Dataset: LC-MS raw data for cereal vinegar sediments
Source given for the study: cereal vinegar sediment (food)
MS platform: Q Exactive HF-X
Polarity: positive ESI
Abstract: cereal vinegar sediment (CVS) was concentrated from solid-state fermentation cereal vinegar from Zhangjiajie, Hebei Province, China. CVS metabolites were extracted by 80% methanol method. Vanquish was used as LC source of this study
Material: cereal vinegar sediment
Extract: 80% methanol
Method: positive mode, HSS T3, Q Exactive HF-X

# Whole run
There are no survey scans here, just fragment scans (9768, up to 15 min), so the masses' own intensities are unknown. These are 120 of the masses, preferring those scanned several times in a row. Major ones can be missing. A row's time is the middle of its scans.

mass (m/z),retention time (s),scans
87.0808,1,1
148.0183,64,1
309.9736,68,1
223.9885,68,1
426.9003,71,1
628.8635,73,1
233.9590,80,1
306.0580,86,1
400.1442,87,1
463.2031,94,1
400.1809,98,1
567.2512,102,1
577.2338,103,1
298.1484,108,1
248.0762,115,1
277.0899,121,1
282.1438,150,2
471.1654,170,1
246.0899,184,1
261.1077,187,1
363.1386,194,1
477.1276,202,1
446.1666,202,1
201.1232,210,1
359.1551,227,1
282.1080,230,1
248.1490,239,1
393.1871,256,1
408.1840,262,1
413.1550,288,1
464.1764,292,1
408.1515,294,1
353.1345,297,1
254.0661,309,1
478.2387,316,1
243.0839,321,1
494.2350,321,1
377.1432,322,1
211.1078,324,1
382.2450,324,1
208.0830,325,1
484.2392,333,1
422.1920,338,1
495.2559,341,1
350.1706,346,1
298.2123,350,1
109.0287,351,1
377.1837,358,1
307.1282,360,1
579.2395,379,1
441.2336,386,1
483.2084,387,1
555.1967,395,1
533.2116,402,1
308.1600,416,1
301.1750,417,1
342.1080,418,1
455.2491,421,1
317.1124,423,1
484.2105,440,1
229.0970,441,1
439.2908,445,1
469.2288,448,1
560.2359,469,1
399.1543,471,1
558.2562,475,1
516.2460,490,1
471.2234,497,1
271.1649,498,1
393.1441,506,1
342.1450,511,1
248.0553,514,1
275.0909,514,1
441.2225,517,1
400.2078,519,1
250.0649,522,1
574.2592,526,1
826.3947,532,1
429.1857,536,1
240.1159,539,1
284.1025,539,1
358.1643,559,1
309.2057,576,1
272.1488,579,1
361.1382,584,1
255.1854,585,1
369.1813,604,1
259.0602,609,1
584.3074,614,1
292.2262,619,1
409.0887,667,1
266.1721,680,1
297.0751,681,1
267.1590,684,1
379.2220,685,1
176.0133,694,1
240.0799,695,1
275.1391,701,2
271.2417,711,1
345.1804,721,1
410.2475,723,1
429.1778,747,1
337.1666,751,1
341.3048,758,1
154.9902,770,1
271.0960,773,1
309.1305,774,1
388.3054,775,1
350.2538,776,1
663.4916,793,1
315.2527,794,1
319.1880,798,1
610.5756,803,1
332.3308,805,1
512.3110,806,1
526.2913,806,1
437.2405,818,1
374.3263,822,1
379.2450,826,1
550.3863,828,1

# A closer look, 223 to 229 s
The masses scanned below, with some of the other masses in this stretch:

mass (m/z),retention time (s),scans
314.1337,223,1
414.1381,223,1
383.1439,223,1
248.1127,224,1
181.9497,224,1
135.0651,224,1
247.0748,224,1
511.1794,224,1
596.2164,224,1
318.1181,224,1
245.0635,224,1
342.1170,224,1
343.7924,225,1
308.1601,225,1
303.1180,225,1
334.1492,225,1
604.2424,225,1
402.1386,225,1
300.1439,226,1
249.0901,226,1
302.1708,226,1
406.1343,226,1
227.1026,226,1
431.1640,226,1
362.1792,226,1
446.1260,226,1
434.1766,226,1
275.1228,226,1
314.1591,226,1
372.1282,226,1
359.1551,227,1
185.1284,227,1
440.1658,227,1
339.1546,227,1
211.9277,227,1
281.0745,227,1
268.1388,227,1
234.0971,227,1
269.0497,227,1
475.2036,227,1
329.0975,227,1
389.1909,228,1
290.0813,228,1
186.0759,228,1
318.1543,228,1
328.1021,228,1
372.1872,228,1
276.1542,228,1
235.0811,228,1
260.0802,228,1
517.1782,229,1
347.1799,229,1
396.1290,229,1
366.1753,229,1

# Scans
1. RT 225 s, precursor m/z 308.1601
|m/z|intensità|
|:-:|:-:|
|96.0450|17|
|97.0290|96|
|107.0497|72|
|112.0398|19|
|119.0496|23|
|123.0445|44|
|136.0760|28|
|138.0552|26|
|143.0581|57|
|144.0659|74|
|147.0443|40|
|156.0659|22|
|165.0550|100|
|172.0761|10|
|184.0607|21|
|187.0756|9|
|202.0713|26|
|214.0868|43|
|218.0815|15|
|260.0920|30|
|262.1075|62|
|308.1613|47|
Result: C15H22N3O4+ fits the precursor's mass; [M+H]+ of C15H21N3O4. Structure not assigned.

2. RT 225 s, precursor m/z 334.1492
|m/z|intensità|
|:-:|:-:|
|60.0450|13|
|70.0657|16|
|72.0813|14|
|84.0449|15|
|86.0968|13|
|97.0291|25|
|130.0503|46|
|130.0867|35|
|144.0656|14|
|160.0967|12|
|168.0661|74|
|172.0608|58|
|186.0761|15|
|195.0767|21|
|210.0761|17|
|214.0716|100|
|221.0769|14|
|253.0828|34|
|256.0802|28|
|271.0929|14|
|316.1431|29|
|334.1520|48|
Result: Tentative composition C14H24NO8+.
Possible structures for C14H23NO8 [M+H]+ (probability): COCC1OC(OC)C(NC(C)=O)C(OC(C)=O)C1OC(C)=O, p=13%; CCOC1C(COC(C)=O)OC(O)C(NC(C)=O)C1OC(C)=O, p=8%; COC1OC(COC(C)=O)C(OC(C)=O)C(OC)C1NC(C)=O, p=7%; CCOC1OC(COC(C)=O)C(OC(C)=O)C(OC(C)=O)C1N, p=4%; other, p=68%

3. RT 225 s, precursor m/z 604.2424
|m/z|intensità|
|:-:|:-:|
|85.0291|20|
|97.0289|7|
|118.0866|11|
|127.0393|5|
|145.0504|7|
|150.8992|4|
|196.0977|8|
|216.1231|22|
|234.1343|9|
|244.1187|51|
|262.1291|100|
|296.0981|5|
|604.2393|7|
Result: Composition C23H42NO17+; not identified further.

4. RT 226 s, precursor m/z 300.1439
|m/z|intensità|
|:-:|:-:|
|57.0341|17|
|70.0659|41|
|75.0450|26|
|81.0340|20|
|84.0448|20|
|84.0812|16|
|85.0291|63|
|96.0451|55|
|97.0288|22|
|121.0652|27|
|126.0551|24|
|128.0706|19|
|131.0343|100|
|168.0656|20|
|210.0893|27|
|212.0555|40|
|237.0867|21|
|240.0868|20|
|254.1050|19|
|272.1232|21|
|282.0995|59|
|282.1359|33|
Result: Ion C14H22NO6+, likely [M+H]+ of C14H21NO6; structure open.

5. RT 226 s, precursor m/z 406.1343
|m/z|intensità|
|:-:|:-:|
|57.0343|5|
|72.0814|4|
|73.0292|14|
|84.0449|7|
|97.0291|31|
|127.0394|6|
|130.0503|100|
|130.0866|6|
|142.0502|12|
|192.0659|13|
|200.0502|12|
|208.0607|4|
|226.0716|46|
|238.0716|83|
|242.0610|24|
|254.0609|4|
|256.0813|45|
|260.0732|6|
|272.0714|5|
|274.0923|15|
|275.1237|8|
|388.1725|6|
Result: Composition C16H24NO11+; not identified further.

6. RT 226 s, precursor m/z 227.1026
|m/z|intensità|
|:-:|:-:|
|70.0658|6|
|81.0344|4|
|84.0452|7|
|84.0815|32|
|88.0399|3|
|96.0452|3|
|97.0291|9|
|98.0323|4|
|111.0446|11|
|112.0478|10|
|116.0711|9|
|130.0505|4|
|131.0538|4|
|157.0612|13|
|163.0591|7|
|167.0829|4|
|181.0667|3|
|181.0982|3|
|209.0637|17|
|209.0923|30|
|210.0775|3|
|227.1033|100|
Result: Ion C10H15N2O4+, likely [M+H]+ of C10H14N2O4; structure open. Likely class: Carboxylic acids and derivatives.

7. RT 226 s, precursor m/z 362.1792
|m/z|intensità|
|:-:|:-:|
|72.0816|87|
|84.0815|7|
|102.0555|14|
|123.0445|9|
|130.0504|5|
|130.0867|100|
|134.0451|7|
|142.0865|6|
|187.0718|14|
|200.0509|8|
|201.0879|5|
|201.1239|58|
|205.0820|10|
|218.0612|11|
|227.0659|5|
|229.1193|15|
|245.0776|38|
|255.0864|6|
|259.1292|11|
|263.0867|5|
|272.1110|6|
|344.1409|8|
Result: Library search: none. No formula scored well. By mass alone: 130.0867 C6H12NO2+, 123.0445 C7H7O2+, 102.0555 C4H8NO2+, 84.0815 C5H10N+, 72.0816 C4H10N+.

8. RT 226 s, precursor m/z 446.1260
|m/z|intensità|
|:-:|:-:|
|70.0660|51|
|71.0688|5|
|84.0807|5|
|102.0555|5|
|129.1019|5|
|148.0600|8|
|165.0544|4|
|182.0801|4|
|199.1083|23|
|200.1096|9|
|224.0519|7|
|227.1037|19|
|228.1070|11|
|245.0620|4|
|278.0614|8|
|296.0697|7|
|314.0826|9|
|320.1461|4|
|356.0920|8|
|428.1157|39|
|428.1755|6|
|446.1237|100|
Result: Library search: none. No formula scored well. By mass alone: 102.0555 C4H8NO2+, 84.0807 C5H10N+.

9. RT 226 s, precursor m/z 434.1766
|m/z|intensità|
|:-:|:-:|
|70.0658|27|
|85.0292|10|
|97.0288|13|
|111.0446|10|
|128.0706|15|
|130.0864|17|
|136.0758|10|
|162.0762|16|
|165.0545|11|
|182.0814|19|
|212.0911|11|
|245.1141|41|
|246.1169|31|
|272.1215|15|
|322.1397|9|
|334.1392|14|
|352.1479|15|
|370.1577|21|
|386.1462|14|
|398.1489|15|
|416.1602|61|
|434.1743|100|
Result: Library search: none. No formula scored well. By mass alone: 130.0864 C6H12NO2+, 128.0706 C6H10NO2+, 97.0288 C5H5O2+, 85.0292 C4H5O2+, 70.0658 C4H8N+.

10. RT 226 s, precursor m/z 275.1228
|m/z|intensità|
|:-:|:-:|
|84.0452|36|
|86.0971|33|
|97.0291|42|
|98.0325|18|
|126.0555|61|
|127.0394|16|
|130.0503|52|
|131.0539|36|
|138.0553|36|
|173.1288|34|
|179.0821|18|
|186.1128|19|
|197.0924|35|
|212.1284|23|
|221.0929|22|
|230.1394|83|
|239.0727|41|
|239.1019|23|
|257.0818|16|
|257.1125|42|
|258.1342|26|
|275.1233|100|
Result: Tentative composition C11H19N2O6+.

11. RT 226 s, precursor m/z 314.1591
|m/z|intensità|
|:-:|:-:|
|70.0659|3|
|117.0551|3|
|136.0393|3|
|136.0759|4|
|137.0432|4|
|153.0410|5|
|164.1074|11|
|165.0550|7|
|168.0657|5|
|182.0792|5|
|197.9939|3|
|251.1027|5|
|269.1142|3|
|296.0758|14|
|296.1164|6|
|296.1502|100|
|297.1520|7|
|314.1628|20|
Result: Tentative composition C15H24NO6+.

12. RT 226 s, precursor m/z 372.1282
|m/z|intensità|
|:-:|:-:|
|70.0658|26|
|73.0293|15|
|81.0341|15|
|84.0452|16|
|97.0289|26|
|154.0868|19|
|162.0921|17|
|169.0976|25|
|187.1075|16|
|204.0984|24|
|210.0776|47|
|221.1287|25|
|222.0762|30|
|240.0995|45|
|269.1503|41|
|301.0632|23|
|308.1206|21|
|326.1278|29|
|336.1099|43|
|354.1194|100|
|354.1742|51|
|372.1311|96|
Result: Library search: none. No formula scored well. Precursor loses H2O to 354.1194, 2 H2O to 336.1099, C6H10O5 to 210.0776. By mass alone: 169.0976 C8H13N2O2+, 154.0868 C8H12NO2+, 97.0289 C5H5O2+, 84.0452 C4H6NO+, 70.0658 C4H8N+.

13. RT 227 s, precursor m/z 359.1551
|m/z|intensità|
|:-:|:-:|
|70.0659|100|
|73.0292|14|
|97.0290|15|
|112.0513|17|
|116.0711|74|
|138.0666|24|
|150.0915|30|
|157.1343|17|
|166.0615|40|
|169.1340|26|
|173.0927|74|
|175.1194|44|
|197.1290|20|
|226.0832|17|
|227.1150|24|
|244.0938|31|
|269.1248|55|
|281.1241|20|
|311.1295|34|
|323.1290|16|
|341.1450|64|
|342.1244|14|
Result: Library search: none. Candidate ion formulas, none certain: C16H28N2O3PS+ 0.12. Precursor loses C5H8O4 to 227.1150. By mass alone: 173.0927 C7H13N2O3+, 169.1340 C9H17N2O+, 150.0915 C9H12NO+, 116.0711 C5H10NO2+, 70.0659 C4H8N+.

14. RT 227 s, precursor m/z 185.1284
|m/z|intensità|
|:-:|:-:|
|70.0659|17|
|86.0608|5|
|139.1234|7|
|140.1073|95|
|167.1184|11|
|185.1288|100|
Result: Composition C9H17N2O2+; not identified further.

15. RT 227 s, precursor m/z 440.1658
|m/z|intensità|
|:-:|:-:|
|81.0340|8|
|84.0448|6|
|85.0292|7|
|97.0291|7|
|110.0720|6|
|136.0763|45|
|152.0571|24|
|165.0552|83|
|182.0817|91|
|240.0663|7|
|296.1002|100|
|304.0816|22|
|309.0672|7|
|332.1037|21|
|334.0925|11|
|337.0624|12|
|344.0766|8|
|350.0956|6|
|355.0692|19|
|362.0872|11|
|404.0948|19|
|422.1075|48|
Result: Ion C19H26N3O9+, likely [M+H]+ of C19H25N3O9; structure open.

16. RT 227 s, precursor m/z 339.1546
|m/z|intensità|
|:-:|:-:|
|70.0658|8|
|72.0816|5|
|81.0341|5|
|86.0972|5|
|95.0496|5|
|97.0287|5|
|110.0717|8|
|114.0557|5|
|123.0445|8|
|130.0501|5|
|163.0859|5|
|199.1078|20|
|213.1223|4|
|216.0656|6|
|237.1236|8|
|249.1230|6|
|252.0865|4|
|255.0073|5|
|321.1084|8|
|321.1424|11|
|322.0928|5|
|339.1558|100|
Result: Tentative composition C16H23N2O6+. This ion alone may not settle the call.

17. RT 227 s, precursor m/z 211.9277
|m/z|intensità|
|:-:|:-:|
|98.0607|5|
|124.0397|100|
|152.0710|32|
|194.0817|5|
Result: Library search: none. No formula scored well.

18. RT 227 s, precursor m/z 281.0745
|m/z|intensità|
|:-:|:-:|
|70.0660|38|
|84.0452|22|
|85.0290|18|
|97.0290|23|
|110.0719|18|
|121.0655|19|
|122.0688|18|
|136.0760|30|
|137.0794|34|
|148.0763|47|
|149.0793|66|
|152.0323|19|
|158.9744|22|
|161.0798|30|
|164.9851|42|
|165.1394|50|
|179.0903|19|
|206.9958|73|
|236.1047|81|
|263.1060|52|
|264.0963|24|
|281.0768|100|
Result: Tentative composition C10H14N2NaO6+. This ion alone may not settle the call.

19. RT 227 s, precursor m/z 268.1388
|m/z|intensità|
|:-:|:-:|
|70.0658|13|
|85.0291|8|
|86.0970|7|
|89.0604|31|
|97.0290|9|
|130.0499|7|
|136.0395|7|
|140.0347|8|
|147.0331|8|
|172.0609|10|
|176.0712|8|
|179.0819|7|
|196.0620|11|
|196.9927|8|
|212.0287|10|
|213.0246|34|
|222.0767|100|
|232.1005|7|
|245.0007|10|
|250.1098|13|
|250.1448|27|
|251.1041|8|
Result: Tentative composition C10H22NO7+.

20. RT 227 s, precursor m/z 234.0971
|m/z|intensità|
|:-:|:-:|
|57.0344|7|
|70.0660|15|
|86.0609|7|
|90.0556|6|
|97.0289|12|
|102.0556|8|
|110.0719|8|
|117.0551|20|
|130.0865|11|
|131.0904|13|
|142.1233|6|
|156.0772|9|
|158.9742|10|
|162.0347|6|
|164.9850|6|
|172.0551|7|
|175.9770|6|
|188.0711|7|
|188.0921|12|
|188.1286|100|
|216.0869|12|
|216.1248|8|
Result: Tentative composition C9H16NO6+.

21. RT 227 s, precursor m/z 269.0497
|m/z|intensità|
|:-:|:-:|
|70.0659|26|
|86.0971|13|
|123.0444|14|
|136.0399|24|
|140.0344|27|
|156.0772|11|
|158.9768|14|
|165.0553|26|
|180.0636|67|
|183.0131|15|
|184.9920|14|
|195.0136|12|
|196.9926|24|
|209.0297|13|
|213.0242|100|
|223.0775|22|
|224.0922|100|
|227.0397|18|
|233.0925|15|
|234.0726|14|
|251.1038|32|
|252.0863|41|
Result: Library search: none. No formula scored well. Precursor loses C2H2O to 227.0397, C2H4O2 to 209.0297. By mass alone: 123.0444 C7H7O2+.

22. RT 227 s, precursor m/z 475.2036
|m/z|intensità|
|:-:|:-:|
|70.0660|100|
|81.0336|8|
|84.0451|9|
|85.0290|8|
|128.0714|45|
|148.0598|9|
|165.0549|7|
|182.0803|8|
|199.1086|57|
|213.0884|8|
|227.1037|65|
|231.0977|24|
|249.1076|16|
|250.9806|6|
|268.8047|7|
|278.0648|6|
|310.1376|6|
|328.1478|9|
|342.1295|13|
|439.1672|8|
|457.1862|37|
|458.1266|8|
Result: Ion C19H31N4O10+, likely [M+H]+ of C19H30N4O10; structure open. Likely class: Polypeptides.

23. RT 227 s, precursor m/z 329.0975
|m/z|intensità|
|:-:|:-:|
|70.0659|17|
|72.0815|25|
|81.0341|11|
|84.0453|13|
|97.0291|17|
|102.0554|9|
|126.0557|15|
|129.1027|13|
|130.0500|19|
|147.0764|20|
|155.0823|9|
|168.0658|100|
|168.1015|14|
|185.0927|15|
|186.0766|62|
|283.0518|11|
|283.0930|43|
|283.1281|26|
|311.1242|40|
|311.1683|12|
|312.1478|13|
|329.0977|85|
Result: Formula only (level 4): C13H16N2O8, [M+H]+.

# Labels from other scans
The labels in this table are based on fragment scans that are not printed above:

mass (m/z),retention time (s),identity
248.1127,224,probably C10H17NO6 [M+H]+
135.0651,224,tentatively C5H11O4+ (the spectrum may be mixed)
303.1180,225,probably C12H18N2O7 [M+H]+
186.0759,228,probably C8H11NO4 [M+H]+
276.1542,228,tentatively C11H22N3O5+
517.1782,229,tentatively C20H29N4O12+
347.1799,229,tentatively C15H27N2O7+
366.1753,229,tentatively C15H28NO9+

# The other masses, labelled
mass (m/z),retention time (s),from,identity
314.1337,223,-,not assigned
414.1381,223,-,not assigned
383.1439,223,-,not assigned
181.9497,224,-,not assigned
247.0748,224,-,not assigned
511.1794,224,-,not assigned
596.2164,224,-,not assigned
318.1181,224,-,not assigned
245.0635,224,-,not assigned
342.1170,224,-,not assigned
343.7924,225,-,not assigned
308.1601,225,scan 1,probably C15H21N3O4 [M+H]+
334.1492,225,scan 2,tentatively C14H24NO8+
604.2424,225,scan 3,C23H42NO17+
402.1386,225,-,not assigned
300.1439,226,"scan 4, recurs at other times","probably C14H21NO6 [M+H]+ (perhaps background, or a peak's tail)"
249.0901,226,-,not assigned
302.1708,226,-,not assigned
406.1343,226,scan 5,C16H24NO11+
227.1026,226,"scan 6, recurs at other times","probably C10H14N2O4 [M+H]+ (perhaps background, or a peak's tail)"
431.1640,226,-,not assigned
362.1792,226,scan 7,not assigned
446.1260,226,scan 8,not assigned
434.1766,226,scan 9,not assigned
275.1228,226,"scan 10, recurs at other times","tentatively C11H19N2O6+ (perhaps background, or a peak's tail)"
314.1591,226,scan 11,tentatively C15H24NO6+
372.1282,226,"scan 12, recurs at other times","not assigned (perhaps background, or a peak's tail)"
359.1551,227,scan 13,not assigned
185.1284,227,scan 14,C9H17N2O2+
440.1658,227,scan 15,probably C19H25N3O9 [M+H]+
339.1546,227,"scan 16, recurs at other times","tentatively C16H23N2O6+ (perhaps background, or a peak's tail)"
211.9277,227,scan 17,not assigned
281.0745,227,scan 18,tentatively C10H14N2NaO6+
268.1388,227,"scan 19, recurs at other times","tentatively C10H22NO7+ (perhaps background, or a peak's tail)"
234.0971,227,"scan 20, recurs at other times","tentatively C9H16NO6+ (perhaps background, or a peak's tail)"
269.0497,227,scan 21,not assigned
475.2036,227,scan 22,probably C19H30N4O10 [M+H]+
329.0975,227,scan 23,probably C13H16N2O8 [M+H]+
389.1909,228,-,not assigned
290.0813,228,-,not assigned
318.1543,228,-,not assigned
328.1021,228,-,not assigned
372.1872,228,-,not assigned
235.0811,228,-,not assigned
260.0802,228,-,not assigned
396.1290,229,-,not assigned